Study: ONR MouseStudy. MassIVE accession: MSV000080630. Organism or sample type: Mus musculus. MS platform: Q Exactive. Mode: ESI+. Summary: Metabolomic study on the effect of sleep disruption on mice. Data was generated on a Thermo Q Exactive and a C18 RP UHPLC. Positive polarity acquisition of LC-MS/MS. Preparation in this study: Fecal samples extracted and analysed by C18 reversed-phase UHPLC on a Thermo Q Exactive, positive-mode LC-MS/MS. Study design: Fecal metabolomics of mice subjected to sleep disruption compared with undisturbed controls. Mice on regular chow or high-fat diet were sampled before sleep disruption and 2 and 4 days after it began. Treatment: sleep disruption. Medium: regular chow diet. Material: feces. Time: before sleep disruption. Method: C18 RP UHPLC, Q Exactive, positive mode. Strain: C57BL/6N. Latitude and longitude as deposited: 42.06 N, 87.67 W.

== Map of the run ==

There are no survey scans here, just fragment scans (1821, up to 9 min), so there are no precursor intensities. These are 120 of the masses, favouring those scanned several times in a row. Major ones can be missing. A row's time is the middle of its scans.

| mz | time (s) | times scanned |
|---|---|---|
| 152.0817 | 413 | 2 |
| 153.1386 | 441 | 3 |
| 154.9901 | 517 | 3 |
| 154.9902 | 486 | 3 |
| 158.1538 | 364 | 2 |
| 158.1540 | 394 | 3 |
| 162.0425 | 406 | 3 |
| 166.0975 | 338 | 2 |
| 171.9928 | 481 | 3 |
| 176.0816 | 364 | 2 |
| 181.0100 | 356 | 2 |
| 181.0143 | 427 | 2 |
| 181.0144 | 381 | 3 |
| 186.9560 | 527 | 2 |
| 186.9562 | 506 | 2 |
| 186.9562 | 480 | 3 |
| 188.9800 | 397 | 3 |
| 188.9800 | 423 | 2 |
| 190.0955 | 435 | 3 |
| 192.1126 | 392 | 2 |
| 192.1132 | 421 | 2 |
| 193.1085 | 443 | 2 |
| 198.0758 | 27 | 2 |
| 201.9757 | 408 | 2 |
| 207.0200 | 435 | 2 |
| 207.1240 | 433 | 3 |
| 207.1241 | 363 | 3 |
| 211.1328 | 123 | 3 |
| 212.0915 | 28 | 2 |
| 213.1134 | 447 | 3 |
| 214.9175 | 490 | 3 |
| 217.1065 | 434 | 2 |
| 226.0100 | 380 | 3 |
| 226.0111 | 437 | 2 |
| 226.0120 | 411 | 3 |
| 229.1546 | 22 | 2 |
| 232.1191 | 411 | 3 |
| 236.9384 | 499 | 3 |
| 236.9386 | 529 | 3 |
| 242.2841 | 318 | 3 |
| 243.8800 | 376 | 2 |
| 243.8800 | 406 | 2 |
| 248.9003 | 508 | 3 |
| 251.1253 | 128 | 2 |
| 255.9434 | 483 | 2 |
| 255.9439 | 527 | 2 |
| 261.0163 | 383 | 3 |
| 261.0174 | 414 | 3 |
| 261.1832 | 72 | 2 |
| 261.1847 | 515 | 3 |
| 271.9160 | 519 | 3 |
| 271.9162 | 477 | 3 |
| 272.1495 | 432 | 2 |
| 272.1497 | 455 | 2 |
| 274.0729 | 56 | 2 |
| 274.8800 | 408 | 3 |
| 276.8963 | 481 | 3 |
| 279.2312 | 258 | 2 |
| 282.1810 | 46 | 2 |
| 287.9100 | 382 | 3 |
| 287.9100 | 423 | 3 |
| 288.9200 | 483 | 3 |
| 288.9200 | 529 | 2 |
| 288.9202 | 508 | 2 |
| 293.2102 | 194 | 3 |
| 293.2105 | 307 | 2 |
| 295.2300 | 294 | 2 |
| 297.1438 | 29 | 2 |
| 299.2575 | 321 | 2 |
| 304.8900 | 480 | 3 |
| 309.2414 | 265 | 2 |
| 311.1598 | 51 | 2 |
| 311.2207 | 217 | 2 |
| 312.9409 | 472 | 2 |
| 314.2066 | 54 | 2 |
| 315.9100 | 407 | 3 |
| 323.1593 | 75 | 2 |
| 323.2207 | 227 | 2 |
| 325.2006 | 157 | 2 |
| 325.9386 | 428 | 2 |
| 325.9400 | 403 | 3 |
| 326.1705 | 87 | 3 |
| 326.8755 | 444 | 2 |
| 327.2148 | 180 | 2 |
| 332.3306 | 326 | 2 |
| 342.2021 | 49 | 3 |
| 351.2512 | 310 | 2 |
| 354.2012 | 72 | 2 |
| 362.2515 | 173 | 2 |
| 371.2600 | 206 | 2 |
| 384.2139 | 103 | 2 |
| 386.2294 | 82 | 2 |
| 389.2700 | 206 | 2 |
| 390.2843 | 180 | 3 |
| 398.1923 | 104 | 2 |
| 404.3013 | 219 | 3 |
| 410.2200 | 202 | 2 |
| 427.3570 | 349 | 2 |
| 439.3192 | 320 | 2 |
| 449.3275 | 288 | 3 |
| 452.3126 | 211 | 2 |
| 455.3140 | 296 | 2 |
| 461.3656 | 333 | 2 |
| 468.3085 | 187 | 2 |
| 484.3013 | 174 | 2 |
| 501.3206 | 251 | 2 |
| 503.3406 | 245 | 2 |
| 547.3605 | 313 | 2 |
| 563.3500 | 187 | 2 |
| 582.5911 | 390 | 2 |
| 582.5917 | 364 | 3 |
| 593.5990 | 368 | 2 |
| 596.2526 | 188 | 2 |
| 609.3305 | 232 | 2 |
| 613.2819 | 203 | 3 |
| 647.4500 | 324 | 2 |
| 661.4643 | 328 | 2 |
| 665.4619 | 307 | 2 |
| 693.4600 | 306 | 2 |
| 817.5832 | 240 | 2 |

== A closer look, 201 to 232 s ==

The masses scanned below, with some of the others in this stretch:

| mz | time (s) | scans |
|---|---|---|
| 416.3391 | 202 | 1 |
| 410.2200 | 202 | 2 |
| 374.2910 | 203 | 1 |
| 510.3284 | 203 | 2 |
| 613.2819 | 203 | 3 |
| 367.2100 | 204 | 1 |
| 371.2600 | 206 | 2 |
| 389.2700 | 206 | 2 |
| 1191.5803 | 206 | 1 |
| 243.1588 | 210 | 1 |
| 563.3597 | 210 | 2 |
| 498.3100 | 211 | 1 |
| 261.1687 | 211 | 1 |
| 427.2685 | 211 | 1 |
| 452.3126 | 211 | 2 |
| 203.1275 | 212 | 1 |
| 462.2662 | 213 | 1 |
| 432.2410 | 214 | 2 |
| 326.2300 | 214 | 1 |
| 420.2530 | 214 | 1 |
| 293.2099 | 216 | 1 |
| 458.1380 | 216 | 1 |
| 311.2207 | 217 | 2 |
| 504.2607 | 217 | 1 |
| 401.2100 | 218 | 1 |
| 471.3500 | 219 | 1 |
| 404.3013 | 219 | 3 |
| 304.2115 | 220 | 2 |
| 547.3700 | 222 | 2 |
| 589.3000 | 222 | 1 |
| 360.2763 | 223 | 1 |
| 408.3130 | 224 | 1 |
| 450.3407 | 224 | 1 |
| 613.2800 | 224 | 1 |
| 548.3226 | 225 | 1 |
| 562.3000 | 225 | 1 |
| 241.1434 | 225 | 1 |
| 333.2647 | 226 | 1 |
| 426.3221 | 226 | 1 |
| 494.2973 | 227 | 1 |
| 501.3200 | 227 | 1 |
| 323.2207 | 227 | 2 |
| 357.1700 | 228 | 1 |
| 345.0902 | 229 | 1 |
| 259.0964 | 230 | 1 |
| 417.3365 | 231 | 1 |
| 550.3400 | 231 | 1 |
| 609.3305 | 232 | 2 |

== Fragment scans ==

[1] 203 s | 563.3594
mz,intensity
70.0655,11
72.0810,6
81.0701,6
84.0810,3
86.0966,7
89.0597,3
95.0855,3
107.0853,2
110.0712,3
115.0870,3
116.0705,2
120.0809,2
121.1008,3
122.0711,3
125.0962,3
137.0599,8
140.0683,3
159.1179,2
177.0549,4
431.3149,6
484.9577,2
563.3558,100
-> Precursor loses C5H8O4 to 431.3149. Fragments with one fitting formula: 159.1179 C12H15+, 120.0809 C8H10N+, 116.0705 C5H10NO2+, 115.0870 C5H11N2O+, 107.0853 C8H11+, 95.0855 C7H11+, 89.0597 C4H9O2+, 86.0966 C5H12N+, 84.0810 C5H10N+, 81.0701 C6H9+, 72.0810 C4H10N+, 70.0655 C4H8N+. Often a marker: 120.0809 (phenylalanine immonium), 89.0597 (polyethylene glycol unit), 86.0966 (leucine or isoleucine immonium); isomers are possible. Formula: undetermined. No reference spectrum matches.

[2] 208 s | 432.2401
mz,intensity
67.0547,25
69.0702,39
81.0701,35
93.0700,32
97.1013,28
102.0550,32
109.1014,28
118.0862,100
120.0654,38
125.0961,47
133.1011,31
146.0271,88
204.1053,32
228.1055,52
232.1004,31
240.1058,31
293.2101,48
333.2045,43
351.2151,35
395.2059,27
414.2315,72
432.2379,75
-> Precursor loses H2O to 414.2315. Tentative formulas, best first: C21H38NO6S+, score 0.68. The first would be C21H37NO6S as [M+H]+. Assuming C21H38NO6S+: assigned ions: 414.2315 C21H36NO5S+, 351.2151 C20H31O5+, 333.2045 C20H29O4+, 293.2101 C18H29O3+, 240.1058 C12H18NO2S+, 232.1004 C10H18NO3S+, 228.1055 C11H18NO2S+, 204.1053 C9H18NO2S+, 146.0271 C5H8NO2S+, 133.1011 C10H13+, 125.0961 C8H13O+, 120.0654 C4H10NO3+, 118.0862 C5H12NO2+, 109.1014 C8H13+, 102.0550 C4H8NO2+, 97.1013 C7H13+, 93.0700 C7H9+, 81.0701 C6H9+, 69.0702 C5H9+, 67.0547 C5H7+. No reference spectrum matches.

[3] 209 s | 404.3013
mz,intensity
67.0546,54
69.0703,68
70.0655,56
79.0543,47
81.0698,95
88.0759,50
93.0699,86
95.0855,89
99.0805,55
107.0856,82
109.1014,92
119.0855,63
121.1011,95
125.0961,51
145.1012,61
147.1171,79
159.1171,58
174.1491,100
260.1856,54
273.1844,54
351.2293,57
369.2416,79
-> Tentative composition C21H42NO6+. (p = 0.76).
Annotated peaks:
  273.1844 = C18H25O2+
  260.1856 = C13H26NO4+
  174.1491 = C9H20NO2+
  159.1171 = C12H15+
  147.1171 = C11H15+
  145.1012 = C11H13+
  125.0961 = C8H13O+
  119.0855 = C9H11+
  109.1014 = C8H13+
  107.0856 = C8H11+
  99.0805 = C6H11O+
  95.0855 = C7H11+
  93.0699 = C7H9+
  81.0698 = C6H9+
  79.0543 = C6H7+
  69.0703 = C5H9+
  67.0546 = C5H7+

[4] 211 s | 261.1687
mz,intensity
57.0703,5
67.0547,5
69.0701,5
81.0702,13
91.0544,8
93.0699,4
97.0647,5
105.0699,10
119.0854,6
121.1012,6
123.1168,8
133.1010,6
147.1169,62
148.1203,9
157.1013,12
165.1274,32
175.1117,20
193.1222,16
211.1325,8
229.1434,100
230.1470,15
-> Likely formula C13H24O5 ([M+H]+, ion C13H25O5+). (p = 0.99).
Ranked candidates for C13H24O5 [M+H]+:
  COC(=O)CCCCCCCCC(O)CC(=O)O (in silico), p=8%
  3-methoxydodecanedioic acid, COC(CCCCCCCCC(=O)O)CC(=O)O, p=4%
  other, p=88%
Annotated peaks:
  229.1434 = C12H21O4+ (CH4O lost)
  211.1325 = C12H19O3+
  193.1222 = C12H17O2+
  175.1117 = C12H15O+
  165.1274 = C11H17O+
  157.1013 = C12H13+
  147.1169 = C11H15+
  133.1010 = C10H13+
  123.1168 = C9H15+
  119.0854 = C9H11+
  105.0699 = C8H9+
  97.0647 = C6H9O+
  93.0699 = C7H9+
  91.0544 = C7H7+
  81.0702 = C6H9+
  69.0701 = C5H9+
  67.0547 = C5H7+
  57.0703 = C4H9+

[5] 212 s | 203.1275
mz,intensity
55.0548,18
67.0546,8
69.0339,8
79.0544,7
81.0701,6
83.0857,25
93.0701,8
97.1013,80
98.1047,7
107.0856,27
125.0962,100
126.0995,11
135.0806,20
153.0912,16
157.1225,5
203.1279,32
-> Composition C10H19O4+; not identified further. (p = 1.00).
Annotated peaks:
  203.1279 = C10H19O4+ precursor
  157.1225 = C9H17O2+ (CH2O2 lost)
  153.0912 = C9H13O2+
  135.0806 = C9H11O+
  125.0962 = C8H13O+ (C2H6O3 lost)
  107.0856 = C8H11+
  97.1013 = C7H13+
  93.0701 = C7H9+
  83.0857 = C6H11+
  81.0701 = C6H9+
  79.0544 = C6H7+
  69.0339 = C4H5O+
  67.0546 = C5H7+
  55.0548 = C4H7+

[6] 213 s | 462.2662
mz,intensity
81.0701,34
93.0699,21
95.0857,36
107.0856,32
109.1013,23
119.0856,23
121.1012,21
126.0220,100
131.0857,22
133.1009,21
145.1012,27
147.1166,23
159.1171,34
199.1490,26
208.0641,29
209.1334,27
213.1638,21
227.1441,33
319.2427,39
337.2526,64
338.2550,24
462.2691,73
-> Level 3: related to the [M+H-2H2O]+ ion of (((7a,12b)-7,12-dihydroxy-24-oxocholan-24-yl)amino)ethanesulfonic acid, CC(CCC(=O)NCCS(=O)(=O)O)C1CCC2C3C(O)CC4CCCCC4(C)C3CC(O)C12C, with -H2 (-2.0157 Da). (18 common, 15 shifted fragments) That gives C26H40NO4S+. Treat the relationship as a lead only.
Annotated peaks:
  462.2691 = C26H40NO4S+ precursor
  337.2526 = C24H33O+
  319.2427 = C24H31+
  227.1441 = C16H19O+
  213.1638 = C16H21+
  209.1334 = C16H17+
  208.0641 = C7H14NO4S+
  199.1490 = C15H19+
  159.1171 = C12H15+
  147.1166 = C11H15+
  145.1012 = C11H13+
  133.1009 = C10H13+
  131.0857 = C10H11+
  126.0220 = C2H8NO3S+
  119.0856 = C9H11+
  109.1013 = C8H13+
  107.0856 = C8H11+
  95.0857 = C7H11+
  93.0699 = C7H9+
  81.0701 = C6H9+

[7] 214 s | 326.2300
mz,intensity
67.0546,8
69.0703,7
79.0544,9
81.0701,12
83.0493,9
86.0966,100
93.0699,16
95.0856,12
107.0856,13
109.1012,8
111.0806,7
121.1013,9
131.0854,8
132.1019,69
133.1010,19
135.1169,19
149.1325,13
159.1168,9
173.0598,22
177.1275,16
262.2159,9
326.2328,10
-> Composition C18H32NO4+; not identified further. (p = 1.00). Class: Carboxylic acids and derivatives.
Ranked candidates for C18H31NO4 [M+H]+:
  N-<9,10-dihydrojasmonoyl>-(S)-isoleucine, CCCCCC1C(=O)CCC1CC(=O)NC(C(=O)O)C(C)CC, p=21%
  other, p=79%
Annotated peaks:
  326.2328 = C18H32NO4+ precursor
  262.2159 = C17H28NO+ (CH2O2 + H2O lost)
  177.1275 = C12H17O+
  173.0598 = C11H9O2+
  159.1168 = C12H15+
  149.1325 = C11H17+
  135.1169 = C10H15+
  133.1010 = C10H13+
  132.1019 = C6H14NO2+
  131.0854 = C10H11+
  111.0806 = C7H11O+
  109.1012 = C8H13+
  107.0856 = C8H11+
  95.0856 = C7H11+
  93.0699 = C7H9+
  86.0966 = C5H12N+
  83.0493 = C5H7O+
  81.0701 = C6H9+
  79.0544 = C6H7+
  69.0703 = C5H9+
  67.0546 = C5H7+

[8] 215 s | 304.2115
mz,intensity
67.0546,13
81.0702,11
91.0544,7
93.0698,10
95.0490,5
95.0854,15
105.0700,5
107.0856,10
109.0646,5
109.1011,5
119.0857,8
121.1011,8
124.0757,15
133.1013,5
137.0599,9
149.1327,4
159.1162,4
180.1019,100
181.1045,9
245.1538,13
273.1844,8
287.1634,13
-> Fragments with one fitting formula: 119.0857 C9H11+, 107.0856 C8H11+, 95.0854 C7H11+, 93.0698 C7H9+, 91.0544 C7H7+, 81.0702 C6H9+, 67.0546 C5H7+. Tentative formulas, best first: C15H30NO5+, score 0.09. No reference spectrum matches.

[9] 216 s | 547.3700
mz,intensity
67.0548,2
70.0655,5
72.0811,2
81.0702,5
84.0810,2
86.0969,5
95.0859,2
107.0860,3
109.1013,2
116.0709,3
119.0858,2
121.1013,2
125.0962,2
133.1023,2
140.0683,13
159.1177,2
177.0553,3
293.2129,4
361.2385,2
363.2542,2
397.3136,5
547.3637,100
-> Fragments with one fitting formula: 159.1177 C12H15+, 133.1023 C10H13+, 119.0858 C9H11+, 116.0709 C5H10NO2+, 109.1013 C8H13+, 107.0860 C8H11+, 95.0859 C7H11+, 86.0969 C5H12N+, 84.0810 C5H10N+, 81.0702 C6H9+, 72.0811 C4H10N+, 70.0655 C4H8N+, 67.0548 C5H7+. Often a marker: 86.0969 (leucine or isoleucine immonium), 70.0655 (proline immonium); isomers are possible. Formula: undetermined. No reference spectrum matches.

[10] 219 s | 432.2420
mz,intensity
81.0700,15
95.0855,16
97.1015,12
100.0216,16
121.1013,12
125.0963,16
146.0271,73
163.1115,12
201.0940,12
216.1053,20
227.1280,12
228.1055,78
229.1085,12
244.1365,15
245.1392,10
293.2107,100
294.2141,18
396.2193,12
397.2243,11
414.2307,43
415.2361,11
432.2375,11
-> Likely formula C21H37NO6S ([M+H]+, ion C21H38NO6S+). (p = 0.76).
Annotated peaks:
  432.2375 = C21H38NO6S+ precursor
  414.2307 = C21H36NO5S+ (H2O lost)
  396.2193 = C21H34NO4S+ (2 H2O lost)
  293.2107 = C18H29O3+
  245.1392 = C12H21O5+
  244.1365 = C12H22NO2S+
  228.1055 = C11H18NO2S+
  227.1280 = C12H19O4+
  216.1053 = C10H18NO2S+
  201.0940 = C10H17O2S+
  163.1115 = C11H15O+
  146.0271 = C5H8NO2S+
  125.0963 = C8H13O+
  100.0216 = C4H6NS+
  97.1015 = C7H13+
  95.0855 = C7H11+
  81.0700 = C6H9+

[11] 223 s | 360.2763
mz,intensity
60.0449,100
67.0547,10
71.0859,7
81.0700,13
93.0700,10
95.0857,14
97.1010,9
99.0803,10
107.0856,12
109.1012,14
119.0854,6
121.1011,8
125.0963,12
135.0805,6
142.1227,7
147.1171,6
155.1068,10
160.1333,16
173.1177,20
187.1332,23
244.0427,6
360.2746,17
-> Likely formula C19H37NO5 ([M+H]+, ion C19H38NO5+). (p = 0.81).
Annotated peaks:
  360.2746 = C19H38NO5+ precursor
  187.1332 = C10H19O3+
  173.1177 = C9H17O3+
  160.1333 = C8H18NO2+
  155.1068 = C9H15O2+
  147.1171 = C11H15+
  142.1227 = C8H16NO+
  135.0805 = C9H11O+
  125.0963 = C8H13O+
  119.0854 = C9H11+
  109.1012 = C8H13+
  107.0856 = C8H11+
  99.0803 = C6H11O+
  97.1010 = C7H13+
  95.0857 = C7H11+
  93.0700 = C7H9+
  81.0700 = C6H9+
  71.0859 = C5H11+
  67.0547 = C5H7+
  60.0449 = C2H6NO+

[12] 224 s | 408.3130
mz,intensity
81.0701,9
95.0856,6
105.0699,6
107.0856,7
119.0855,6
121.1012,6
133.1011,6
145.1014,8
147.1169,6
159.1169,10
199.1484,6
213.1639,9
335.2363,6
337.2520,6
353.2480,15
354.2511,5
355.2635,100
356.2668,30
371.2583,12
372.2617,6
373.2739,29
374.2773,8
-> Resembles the [M+NH4]+ spectrum of ChenoDeoxyCholic acid (CC(CCC(=O)O)C1CCC2C3C(O)CC4CC(O)CCC4(C)C3CCC12C, m/z 410.3265); the precursor differs by -H2. (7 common, 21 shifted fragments) Ion C24H42NO4+, neutral C24H38O4. The link is tentative.
Annotated peaks:
  373.2739 = C24H37O3+ (H2O + NH3 lost)
  355.2635 = C24H35O2+ (2 H2O + NH3 lost)
  337.2520 = C24H33O+
  213.1639 = C16H21+
  199.1484 = C15H19+
  159.1169 = C12H15+
  147.1169 = C11H15+
  145.1014 = C11H13+
  133.1011 = C10H13+
  119.0855 = C9H11+
  107.0856 = C8H11+
  105.0699 = C8H9+
  95.0856 = C7H11+
  81.0701 = C6H9+

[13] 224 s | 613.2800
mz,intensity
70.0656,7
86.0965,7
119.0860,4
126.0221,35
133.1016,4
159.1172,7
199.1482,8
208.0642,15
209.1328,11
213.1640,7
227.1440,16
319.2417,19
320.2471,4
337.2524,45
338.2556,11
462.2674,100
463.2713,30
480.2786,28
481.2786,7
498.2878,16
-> Tentatively 3-Sulfocholyltaurine, CC(CCC(=O)NCCS(=O)(=O)O)C1CCC2C3C(O)CC4CC(OS(=O)(=O)O)CCC4(C)C3CC(O)C12C or a related isomer (C26H45NO10S2, [M+NH4]+). (p = 0.52). Class: Steroids and steroid derivatives.
Ranked candidates for C26H45NO10S2 [M+NH4]+:
  3-Sulfocholyltaurine, CC(CCC(=O)NCCS(=O)(=O)O)C1CCC2C3C(O)CC4CC(OS(=O)(=O)O)CCC4(C)C3CC(O)C12C, p=28%
  CC(CCC(=O)NCCS(=O)(=O)O)C1CCC2C3C(OS(=O)(=O)O)CC4CC(O)CCC4(C)C3CC(O)C12C, p=14%
  CC(CCC(=O)NCCS(=O)(=O)O)C1CCC2C3C(O)CC4CC(O)CCC4(C)C3CC(OS(=O)(=O)O)C12C (in silico), p=3%
  other, p=55%
Annotated peaks:
  462.2674 = C22H40NO9+
  227.1440 = C16H19O+
  213.1640 = C16H21+
  208.0642 = C7H14NO4S+
  199.1482 = C15H19+
  159.1172 = C12H15+
  133.1016 = C10H13+
  126.0221 = C2H8NO3S+
  119.0860 = C9H11+
  86.0965 = C5H12N+
  70.0656 = C4H8N+

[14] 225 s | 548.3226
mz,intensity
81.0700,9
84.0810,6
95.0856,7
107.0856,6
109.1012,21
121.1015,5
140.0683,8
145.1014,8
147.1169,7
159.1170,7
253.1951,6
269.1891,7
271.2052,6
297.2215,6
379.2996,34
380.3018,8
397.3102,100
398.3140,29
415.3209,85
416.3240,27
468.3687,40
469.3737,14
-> Composition C27H50NO8S+; not identified further.

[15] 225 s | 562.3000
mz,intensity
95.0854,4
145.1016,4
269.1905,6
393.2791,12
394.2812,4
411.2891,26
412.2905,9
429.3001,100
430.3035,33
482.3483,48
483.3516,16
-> Tentative composition C27H48NO9S+.

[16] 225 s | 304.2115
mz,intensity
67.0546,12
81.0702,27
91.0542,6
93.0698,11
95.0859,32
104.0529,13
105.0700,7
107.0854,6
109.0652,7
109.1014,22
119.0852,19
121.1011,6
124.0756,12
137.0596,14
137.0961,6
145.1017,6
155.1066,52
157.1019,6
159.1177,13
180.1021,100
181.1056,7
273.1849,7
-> Tentative composition C15H30NO5+. The call may need more than this one scan. (p = 0.56).
Annotated peaks:
  159.1177 = C12H15+
  157.1019 = C12H13+
  155.1066 = C9H15O2+
  145.1017 = C11H13+
  137.0961 = C9H13O+
  137.0596 = C8H9O2+
  124.0756 = C7H10NO+
  119.0852 = C9H11+
  109.1014 = C8H13+
  109.0652 = C7H9O+
  107.0854 = C8H11+
  105.0700 = C8H9+
  95.0859 = C7H11+
  93.0698 = C7H9+
  91.0542 = C7H7+
  81.0702 = C6H9+
  67.0546 = C5H7+

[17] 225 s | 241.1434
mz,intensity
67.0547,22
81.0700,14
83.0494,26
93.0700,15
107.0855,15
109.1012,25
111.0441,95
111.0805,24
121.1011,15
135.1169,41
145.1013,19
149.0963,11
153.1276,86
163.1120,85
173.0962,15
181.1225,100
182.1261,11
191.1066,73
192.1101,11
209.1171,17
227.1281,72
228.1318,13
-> Likely formula C13H20O4 ([M+H]+, ion C13H21O4+). (p = 0.71).
Ranked candidates for C13H20O4 [M+H]+:
  methyl 7-(3-hydroxy-5-oxocyclopenten-1-yl)heptanoate, COC(=O)CCCCCCC1=CC(O)CC1=O, p=9%
  methyl 7-(2,5-dioxocyclopentyl)heptanoate, COC(=O)CCCCCCC1C(=O)CCC1=O, p=9%
  methyl 7-(2-methyl-5-oxo-2H-furan-4-yl)heptanoate, COC(=O)CCCCCCC1=CC(C)OC1=O, p=4%
  methyl 7-(4-hydroxy-5-oxocyclopenten-1-yl)heptanoate, COC(=O)CCCCCCC1=CCC(O)C1=O, p=4%
  other, p=74%
Annotated peaks:
  227.1281 = C12H19O4+ (CH2 lost)
  209.1171 = C12H17O3+ (CH4O lost)
  191.1066 = C12H15O2+
  181.1225 = C11H17O2+ (C2H4O2 lost)
  173.0962 = C12H13O+
  163.1120 = C11H15O+ (C2H6O3 lost)
  153.1276 = C10H17O+ (C3H4O3 lost)
  149.0963 = C10H13O+ (C3H8O3 lost)
  145.1013 = C11H13+
  135.1169 = C10H15+
  111.0805 = C7H11O+
  111.0441 = C6H7O2+
  109.1012 = C8H13+
  107.0855 = C8H11+
  93.0700 = C7H9+
  83.0494 = C5H7O+
  81.0700 = C6H9+
  67.0547 = C5H7+

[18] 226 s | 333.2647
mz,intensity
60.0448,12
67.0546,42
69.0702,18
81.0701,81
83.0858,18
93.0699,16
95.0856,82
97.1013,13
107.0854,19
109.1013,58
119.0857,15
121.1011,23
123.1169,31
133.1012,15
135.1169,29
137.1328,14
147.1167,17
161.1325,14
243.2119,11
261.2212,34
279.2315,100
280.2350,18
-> Likely formula C18H36O5 ([M+H]+, ion C18H37O5+). (p = 0.83). Class: Fatty Acyls. A better scan would help confirm this.
Annotated peaks:
  279.2315 = C18H31O2+ (3 H2O lost)
  261.2212 = C18H29O+
  243.2119 = C18H27+
  161.1325 = C12H17+
  147.1167 = C11H15+
  137.1328 = C10H17+
  135.1169 = C10H15+
  133.1012 = C10H13+
  123.1169 = C9H15+
  119.0857 = C9H11+
  109.1013 = C8H13+
  107.0854 = C8H11+
  97.1013 = C7H13+
  95.0856 = C7H11+
  93.0699 = C7H9+
  83.0858 = C6H11+
  81.0701 = C6H9+
  69.0702 = C5H9+
  67.0546 = C5H7+

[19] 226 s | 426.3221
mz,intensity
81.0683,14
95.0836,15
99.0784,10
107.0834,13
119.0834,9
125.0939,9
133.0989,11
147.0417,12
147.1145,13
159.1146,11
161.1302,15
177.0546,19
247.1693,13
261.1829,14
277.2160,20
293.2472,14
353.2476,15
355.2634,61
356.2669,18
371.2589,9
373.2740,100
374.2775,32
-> Likely formula C24H40O5 ([M+NH4]+, ion C24H44NO5+). (p = 0.83). Class: Steroids and steroid derivatives.
Annotated peaks:
  373.2740 = C24H37O3+ (2 H2O + NH3 lost)
  355.2634 = C24H35O2+
  293.2472 = C19H33O2+
  277.2160 = C18H29O2+
  177.0546 = C10H9O3+

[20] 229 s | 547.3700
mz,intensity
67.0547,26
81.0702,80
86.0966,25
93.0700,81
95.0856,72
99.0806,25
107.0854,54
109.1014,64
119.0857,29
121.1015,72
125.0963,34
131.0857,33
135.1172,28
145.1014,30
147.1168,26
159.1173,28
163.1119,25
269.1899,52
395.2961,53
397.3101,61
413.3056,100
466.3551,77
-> Fragments with one fitting formula: 159.1173 C12H15+, 147.1168 C11H15+, 145.1014 C11H13+, 135.1172 C10H15+, 131.0857 C10H11+, 119.0857 C9H11+, 109.1014 C8H13+, 107.0854 C8H11+, 95.0856 C7H11+, 93.0700 C7H9+, 86.0966 C5H12N+, 81.0702 C6H9+, 67.0547 C5H7+. Often a marker: 86.0966 (leucine or isoleucine immonium); isomers are possible. Formula: undetermined. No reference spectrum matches.

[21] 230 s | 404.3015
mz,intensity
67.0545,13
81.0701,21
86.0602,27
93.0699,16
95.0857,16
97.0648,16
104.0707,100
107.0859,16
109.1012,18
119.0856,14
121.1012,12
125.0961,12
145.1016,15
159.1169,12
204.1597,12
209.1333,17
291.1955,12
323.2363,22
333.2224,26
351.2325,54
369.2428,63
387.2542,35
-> Tentative composition C21H42NO6+. Another ion of the same compound would help confirm this. (p = 0.80).
Annotated peaks:
  291.1955 = C18H27O3+
  209.1333 = C16H17+
  204.1597 = C10H22NO3+
  159.1169 = C12H15+
  145.1016 = C11H13+
  125.0961 = C8H13O+
  119.0856 = C9H11+
  109.1012 = C8H13+
  107.0859 = C8H11+
  104.0707 = C4H10NO2+
  97.0648 = C6H9O+
  95.0857 = C7H11+
  93.0699 = C7H9+
  86.0602 = C4H8NO+
  81.0701 = C6H9+
  67.0545 = C5H7+

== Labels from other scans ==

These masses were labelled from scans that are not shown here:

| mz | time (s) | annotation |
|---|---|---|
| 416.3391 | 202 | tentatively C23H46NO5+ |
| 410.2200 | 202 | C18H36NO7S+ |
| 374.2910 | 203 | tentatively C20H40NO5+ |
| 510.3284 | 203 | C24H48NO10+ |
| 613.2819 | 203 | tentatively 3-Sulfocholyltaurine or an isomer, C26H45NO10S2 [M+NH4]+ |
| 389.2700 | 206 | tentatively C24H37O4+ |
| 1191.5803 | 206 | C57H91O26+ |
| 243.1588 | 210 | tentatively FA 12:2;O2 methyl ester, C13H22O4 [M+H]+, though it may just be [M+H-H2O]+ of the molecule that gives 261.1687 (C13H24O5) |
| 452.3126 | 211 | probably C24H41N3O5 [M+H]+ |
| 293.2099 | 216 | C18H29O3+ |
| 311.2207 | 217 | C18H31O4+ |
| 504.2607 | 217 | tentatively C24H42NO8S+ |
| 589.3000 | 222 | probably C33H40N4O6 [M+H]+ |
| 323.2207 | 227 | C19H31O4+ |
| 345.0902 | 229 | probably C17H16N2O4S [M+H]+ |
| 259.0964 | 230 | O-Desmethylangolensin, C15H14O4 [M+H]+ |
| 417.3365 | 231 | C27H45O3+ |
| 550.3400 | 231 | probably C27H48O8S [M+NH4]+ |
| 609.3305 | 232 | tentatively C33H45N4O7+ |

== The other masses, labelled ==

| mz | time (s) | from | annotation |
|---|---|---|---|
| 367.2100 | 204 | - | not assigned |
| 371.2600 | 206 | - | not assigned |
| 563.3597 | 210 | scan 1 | not assigned |
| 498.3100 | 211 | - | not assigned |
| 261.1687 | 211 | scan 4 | probably C13H24O5 [M+H]+ |
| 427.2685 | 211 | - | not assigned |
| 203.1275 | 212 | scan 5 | C10H19O4+ |
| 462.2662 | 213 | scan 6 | C26H40NO4S+ |
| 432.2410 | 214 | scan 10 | probably C21H37NO6S [M+H]+ |
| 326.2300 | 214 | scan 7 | C18H32NO4+ |
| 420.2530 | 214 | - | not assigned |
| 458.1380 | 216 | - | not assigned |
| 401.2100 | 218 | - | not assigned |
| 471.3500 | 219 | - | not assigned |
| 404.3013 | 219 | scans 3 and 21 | tentatively C21H42NO6+ |
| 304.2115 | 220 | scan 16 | tentatively C15H30NO5+ |
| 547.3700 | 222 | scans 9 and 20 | not assigned |
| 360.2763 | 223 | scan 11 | probably C19H37NO5 [M+H]+ |
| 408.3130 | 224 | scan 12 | probably C24H38O4 [M+NH4]+ |
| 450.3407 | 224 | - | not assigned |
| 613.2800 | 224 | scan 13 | tentatively 3-Sulfocholyltaurine or an isomer, C26H45NO10S2 [M+NH4]+ |
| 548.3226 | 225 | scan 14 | probably C27H50NO8S+ |
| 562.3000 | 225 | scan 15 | tentatively C27H48NO9S+ |
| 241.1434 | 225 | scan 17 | probably C13H20O4 [M+H]+ |
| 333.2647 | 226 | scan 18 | probably C18H36O5 [M+H]+ |
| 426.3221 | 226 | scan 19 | probably C24H40O5 [M+NH4]+ |
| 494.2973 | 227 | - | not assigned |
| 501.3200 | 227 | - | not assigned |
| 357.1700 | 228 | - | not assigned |